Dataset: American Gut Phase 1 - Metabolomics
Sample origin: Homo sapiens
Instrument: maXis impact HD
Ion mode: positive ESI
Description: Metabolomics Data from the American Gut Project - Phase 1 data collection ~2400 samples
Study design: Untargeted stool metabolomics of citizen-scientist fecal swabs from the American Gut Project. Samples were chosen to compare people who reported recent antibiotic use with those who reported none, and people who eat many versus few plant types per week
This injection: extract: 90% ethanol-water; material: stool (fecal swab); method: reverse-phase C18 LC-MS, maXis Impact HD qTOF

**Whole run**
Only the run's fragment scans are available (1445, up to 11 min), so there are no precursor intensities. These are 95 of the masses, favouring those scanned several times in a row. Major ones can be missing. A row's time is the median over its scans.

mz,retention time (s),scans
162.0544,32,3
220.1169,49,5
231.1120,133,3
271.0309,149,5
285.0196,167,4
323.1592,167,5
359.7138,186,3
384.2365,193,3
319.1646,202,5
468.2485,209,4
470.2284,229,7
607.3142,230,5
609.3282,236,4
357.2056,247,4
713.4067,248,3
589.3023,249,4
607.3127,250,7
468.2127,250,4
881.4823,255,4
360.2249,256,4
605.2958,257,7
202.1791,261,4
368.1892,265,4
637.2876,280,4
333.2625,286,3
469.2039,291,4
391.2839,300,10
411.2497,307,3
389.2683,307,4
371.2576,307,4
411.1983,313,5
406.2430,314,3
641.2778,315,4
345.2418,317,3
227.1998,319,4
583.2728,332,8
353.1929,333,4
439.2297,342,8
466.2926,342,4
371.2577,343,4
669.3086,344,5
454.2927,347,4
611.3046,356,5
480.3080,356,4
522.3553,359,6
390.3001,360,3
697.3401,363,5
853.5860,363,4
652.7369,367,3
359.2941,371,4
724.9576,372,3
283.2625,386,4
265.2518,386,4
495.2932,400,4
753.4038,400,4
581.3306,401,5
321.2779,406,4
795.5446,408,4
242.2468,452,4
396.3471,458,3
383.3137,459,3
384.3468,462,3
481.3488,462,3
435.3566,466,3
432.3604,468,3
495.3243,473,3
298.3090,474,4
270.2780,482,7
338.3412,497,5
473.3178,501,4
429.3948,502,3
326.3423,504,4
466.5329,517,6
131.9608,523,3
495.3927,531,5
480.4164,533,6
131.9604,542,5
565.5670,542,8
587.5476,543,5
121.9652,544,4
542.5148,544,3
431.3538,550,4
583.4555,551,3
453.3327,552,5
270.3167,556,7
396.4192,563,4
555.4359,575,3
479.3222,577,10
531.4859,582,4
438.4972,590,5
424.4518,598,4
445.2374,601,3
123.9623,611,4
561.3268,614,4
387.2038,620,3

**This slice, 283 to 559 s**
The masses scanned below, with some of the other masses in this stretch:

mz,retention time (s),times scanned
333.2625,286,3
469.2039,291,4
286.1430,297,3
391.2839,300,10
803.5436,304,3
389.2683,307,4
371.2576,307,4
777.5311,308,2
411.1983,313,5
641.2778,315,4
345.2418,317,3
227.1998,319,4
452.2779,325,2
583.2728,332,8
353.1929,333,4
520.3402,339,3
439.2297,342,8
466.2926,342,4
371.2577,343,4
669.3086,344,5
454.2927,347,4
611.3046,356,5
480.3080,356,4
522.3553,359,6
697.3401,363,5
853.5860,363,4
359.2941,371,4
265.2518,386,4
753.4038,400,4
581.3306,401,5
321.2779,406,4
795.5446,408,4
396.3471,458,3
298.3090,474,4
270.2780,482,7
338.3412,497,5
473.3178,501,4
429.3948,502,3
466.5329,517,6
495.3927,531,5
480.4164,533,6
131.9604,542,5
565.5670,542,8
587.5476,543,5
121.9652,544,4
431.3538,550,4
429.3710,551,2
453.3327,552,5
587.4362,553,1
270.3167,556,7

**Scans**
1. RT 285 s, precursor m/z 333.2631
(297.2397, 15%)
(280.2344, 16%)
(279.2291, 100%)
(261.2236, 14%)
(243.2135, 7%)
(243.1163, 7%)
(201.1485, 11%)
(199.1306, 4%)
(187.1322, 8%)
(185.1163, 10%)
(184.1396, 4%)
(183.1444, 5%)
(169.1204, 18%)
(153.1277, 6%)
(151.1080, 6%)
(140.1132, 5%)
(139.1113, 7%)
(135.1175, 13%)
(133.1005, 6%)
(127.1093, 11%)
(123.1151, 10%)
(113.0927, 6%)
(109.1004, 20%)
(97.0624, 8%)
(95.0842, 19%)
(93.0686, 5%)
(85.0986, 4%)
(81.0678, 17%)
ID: Ion C18H37O5+, likely [M+H]+ of C18H36O5; structure open. Class: Fatty Acyls.
Possible structures for C18H36O5 [M+H]+ (probability): 10,11,12-trihydroxyoctadecanoic acid, CCCCCCC(O)C(O)C(O)CCCCCCCCC(=O)O, p=0.09 | 9,11,12-trihydroxyoctadecanoic acid, CCCCCCC(O)C(O)CC(O)CCCCCCCC(=O)O, p=0.04 | 9,10,12-trihydroxyoctadecanoic acid, CCCCCCC(O)CC(O)C(O)CCCCCCCC(=O)O, p=0.04 | Isophloionolic acid, O=C(O)CCCCCCCC(O)C(O)CCCCCCCCO, p=0.03 | something else, p=0.80

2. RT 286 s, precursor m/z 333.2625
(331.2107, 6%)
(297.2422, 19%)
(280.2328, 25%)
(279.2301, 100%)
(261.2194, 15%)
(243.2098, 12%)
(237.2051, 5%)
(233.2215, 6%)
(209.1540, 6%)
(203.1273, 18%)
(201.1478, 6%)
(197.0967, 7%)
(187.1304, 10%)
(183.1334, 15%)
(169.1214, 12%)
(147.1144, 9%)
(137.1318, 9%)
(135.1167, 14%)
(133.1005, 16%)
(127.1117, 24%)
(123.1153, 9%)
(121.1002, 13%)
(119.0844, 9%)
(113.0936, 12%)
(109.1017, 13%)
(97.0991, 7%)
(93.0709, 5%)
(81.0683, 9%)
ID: Ion C18H37O5+, likely [M+H]+ of C18H36O5; structure open.
Possible structures for C18H36O5 [M+H]+ (probability): 10,11,12-trihydroxyoctadecanoic acid, CCCCCCC(O)C(O)C(O)CCCCCCCCC(=O)O, p=0.09 | 9,11,12-trihydroxyoctadecanoic acid, CCCCCCC(O)C(O)CC(O)CCCCCCCC(=O)O, p=0.04 | 9,10,12-trihydroxyoctadecanoic acid, CCCCCCC(O)CC(O)C(O)CCCCCCCC(=O)O, p=0.04 | Isophloionolic acid, O=C(O)CCCCCCCC(O)C(O)CCCCCCCCO, p=0.03 | something else, p=0.80

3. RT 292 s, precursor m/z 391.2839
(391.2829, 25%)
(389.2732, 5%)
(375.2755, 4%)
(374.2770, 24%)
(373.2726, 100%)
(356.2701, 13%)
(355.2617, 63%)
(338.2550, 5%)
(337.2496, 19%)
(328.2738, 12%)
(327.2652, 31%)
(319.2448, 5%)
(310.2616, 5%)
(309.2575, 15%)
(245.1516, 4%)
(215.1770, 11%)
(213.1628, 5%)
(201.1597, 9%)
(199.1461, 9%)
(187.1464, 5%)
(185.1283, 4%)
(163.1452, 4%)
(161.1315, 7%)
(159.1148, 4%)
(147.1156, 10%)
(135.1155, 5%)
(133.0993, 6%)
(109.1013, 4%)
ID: Formula C24H38O4, ion [M+H]+. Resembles 12-Ketolithocholic acid (CC(CCC(=O)O)C1CCC2C3CCC4CC(O)CCC4(C)C3CC(=O)C12C) but not peak for peak; possibly an isomer.

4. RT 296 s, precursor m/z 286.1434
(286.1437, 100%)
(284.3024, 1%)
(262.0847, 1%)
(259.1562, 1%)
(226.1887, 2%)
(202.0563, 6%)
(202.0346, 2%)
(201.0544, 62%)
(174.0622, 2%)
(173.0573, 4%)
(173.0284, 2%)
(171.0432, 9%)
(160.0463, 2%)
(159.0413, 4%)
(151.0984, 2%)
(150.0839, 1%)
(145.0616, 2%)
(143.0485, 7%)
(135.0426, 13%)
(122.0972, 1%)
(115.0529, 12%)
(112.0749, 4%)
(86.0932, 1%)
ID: Level 2: Piperine | C17H19NO3 | [M+H]+ | O=C(C=CC=Cc1ccc2c(c1)OCO2)N1CCCCC1

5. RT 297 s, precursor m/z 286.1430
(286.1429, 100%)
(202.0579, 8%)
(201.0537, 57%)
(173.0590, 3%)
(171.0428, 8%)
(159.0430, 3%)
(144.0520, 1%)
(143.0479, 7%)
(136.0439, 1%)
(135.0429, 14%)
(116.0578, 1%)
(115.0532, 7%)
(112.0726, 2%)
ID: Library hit: Piperine; C17H19NO3; [M+H]+; O=C(C=CC=Cc1ccc2c(c1)OCO2)N1CCCCC1.

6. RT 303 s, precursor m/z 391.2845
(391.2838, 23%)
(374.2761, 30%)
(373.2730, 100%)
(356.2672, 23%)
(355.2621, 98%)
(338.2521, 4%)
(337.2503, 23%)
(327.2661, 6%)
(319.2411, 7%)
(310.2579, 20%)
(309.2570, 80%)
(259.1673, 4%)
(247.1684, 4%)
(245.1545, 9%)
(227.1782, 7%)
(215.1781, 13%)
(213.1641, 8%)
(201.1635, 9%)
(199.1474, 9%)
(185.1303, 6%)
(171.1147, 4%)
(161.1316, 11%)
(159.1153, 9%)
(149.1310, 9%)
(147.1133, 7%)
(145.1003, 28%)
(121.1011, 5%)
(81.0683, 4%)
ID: C24H38O4, [M+H]+: 12-Ketolithocholic acid or an isomer (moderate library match). CC(CCC(=O)O)C1CCC2C3CCC4CC(O)CCC4(C)C3CC(=O)C12C

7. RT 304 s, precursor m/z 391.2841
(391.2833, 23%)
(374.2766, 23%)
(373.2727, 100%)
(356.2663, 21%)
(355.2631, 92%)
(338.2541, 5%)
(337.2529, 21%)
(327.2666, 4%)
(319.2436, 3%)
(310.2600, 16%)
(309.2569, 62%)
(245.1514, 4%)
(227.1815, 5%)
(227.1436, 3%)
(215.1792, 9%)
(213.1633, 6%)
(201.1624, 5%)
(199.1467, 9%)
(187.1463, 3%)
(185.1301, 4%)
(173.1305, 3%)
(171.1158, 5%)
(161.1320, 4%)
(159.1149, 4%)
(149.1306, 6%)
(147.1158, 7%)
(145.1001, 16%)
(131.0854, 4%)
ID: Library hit: 12-Ketolithocholic acid; C24H38O4; [M+H]+; CC(CCC(=O)O)C1CCC2C3CCC4CC(O)CCC4(C)C3CC(=O)C12C.

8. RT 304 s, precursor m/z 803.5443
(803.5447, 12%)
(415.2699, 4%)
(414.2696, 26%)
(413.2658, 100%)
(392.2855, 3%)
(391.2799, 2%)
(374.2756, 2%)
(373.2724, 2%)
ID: Appears at about the same time as scan 7, and together they fit one molecule, C24H38O4, as [M+H]+ there and [2M+Na]+ here. So this ion is probably C48H76NaO8+.

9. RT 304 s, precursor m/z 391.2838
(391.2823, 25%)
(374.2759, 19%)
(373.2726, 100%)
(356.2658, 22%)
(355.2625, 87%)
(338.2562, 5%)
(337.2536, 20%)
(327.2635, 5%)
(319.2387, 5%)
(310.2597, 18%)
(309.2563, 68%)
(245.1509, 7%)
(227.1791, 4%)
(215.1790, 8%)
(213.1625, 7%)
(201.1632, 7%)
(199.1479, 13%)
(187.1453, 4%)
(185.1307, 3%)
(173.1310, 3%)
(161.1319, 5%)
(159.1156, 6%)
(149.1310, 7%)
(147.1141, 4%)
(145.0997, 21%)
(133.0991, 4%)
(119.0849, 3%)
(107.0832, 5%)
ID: 12-Ketolithocholic acid, C24H38O4, [M+H]+, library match (level 2). SMILES C1CC2C(CC(=O)C3(C)C(C(C)CCC(=O)O)CCC23)C2(C)CCC(O)CC12

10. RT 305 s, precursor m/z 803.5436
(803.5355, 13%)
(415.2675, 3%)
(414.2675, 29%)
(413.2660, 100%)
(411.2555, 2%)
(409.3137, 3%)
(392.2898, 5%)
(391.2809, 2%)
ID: Elutes with scan 7, and together they fit one molecule, C24H38O4, as [M+H]+ there and [2M+Na]+ here. That would make the ion C48H76NaO8+.

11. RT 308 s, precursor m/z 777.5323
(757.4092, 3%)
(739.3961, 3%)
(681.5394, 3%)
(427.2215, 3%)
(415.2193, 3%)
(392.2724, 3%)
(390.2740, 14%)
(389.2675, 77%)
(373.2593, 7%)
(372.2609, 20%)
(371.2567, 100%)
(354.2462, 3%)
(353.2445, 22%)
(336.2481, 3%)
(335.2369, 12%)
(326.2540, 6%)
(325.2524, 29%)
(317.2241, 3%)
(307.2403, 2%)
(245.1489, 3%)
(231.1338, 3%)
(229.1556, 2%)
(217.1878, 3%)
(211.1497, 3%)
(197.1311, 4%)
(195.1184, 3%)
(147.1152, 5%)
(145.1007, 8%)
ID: Composition C48H73O8+; not identified further.

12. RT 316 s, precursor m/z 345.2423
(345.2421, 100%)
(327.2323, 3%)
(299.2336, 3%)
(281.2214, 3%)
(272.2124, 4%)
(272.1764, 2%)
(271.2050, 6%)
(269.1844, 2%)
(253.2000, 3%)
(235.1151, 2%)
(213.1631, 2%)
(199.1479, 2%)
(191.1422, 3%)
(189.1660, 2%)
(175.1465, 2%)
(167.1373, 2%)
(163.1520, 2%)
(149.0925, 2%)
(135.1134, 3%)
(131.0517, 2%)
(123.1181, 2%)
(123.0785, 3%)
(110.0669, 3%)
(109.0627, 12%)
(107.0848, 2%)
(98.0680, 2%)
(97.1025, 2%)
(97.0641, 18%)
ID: Composition C22H33O3+; not identified further.
Possible structures for C22H32O3 [M+H]+ (probability): 3-oxo-23,24-bisnor-4-cholenoate, CC(C(=O)O)C1CCC2C3CCC4=CC(=O)CCC4(C)C3CCC12C, p=0.05 | Testosterone propionate, CCC(=O)OC1CCC2C3CCC4=CC(=O)CCC4(C)C3CCC12C, p=0.04 | CC12CCC(=O)C=C1CCC1C2CCC2(C)C1CCC21CCC(O)O1, p=0.03 | something else, p=0.88

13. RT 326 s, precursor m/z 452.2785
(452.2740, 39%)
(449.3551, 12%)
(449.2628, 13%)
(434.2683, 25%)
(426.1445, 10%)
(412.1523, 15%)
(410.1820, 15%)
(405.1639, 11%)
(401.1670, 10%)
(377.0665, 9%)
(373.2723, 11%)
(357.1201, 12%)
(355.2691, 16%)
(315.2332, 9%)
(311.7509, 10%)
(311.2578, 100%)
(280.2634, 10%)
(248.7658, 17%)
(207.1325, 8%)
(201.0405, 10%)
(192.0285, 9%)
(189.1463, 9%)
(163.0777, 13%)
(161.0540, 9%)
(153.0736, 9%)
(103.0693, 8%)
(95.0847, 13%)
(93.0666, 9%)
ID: Level 3: LPE 16:1 | C21H42NO7P | [M+H]+. Double-bond position and branching are not determined.

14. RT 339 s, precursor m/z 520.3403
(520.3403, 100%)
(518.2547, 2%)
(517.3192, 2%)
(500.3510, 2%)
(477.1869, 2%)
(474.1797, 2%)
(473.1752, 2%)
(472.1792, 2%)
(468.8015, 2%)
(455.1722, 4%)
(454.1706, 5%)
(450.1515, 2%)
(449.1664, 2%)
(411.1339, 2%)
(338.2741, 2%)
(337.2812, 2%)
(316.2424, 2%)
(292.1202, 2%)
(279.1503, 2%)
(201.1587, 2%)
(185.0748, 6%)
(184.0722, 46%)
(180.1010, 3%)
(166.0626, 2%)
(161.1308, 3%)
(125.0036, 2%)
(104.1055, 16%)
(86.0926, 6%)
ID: LPC 18:2, C26H50NO7P, [M+H]+; lysophosphatidylcholine by its class-specific fragments.

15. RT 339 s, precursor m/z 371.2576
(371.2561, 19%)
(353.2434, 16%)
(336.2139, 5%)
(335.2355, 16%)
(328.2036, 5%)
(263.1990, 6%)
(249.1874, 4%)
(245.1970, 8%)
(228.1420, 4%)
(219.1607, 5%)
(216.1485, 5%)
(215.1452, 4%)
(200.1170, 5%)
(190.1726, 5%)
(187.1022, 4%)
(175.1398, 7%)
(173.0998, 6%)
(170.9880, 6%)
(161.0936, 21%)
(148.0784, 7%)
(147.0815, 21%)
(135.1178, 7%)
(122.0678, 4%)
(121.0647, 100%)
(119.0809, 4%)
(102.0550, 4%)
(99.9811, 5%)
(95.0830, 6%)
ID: Composition C24H35O3+; not identified further.

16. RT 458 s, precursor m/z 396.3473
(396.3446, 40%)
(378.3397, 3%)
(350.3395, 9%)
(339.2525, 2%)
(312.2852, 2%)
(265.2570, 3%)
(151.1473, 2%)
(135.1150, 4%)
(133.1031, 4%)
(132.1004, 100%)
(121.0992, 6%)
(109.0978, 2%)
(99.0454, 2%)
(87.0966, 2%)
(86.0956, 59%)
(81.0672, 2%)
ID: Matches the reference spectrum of FA 18:1 amide of leucine: C24H45NO3, ion [M+H]+.

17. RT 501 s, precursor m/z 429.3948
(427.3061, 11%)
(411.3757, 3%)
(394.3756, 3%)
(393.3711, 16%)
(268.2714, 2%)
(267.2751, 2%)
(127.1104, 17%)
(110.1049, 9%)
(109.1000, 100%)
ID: Ion C26H53O4+, likely [M+H]+ of C26H52O4; structure open.

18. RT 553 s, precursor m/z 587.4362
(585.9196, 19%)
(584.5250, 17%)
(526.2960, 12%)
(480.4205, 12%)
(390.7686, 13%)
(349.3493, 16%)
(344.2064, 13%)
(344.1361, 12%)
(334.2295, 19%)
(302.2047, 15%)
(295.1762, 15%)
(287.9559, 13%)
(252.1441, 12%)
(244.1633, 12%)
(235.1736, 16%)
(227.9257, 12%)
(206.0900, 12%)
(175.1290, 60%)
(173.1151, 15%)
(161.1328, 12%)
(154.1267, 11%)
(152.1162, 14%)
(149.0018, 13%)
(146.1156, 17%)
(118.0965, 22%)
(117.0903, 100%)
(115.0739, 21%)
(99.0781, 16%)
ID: Low-mass fragments fit 152.1162 C8H14N3+, 117.0903 C6H13O2+.

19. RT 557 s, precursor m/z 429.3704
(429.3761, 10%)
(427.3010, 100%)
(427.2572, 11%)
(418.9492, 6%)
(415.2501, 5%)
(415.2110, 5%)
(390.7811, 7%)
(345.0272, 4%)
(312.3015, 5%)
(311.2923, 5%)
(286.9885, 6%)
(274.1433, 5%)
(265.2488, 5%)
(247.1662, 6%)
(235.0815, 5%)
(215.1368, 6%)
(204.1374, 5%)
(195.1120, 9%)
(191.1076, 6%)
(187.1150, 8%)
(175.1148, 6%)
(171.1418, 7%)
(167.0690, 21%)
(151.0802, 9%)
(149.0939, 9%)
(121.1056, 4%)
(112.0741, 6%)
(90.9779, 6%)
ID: Composition C29H49O2+; not identified further. A better scan would help confirm this. Much of the strong signal is not assigned to this ion.

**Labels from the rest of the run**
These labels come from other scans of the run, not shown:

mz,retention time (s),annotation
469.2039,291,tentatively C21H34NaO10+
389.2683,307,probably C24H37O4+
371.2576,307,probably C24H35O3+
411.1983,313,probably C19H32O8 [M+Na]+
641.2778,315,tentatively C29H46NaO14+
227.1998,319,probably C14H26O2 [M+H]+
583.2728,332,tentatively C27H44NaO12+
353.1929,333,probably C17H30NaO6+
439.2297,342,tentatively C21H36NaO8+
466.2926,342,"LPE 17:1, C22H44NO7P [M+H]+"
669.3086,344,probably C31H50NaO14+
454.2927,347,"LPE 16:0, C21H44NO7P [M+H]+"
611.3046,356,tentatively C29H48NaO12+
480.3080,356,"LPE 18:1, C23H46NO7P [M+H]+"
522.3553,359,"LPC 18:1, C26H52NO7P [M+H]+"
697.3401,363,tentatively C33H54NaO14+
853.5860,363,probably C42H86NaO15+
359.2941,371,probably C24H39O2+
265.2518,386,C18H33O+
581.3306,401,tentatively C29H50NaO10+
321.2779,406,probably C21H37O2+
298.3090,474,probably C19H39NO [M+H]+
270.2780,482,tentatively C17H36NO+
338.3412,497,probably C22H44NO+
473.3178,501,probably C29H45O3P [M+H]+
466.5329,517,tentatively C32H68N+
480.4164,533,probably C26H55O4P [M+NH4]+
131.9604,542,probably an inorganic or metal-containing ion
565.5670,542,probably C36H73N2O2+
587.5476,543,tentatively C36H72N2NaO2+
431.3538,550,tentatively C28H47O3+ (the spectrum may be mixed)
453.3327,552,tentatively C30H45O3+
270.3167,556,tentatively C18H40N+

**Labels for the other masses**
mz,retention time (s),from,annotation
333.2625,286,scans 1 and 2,probably C18H36O5 [M+H]+
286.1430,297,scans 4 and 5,"putatively Piperine, C17H19NO3 [M+H]+"
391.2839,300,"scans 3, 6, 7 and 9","putatively 12-Ketolithocholic acid, C24H38O4 [M+H]+"
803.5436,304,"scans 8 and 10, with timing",probably [2M+Na]+ of the molecule that gives 391.2839 (putatively 12-Ketolithocholic acid)
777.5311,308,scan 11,C48H73O8+
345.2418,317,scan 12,C22H33O3+
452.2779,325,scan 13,"LPE 16:1, C21H42NO7P [M+H]+"
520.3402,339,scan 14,"LPC 18:2, C26H50NO7P [M+H]+"
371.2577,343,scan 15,C24H35O3+
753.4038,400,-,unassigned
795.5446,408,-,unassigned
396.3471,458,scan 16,"putatively FA 18:1 amide of leucine, C24H45NO3 [M+H]+"
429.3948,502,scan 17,probably C26H52O4 [M+H]+
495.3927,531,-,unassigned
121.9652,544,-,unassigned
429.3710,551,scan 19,probably C29H49O2+ (the spectrum may be mixed)
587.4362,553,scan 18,unassigned

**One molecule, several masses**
- At 300 s, 2 masses probably come from one molecule, putatively 12-Ketolithocholic acid (C24H38O4): 391.2839 [M+H]+ and 803.5436 [2M+Na]+.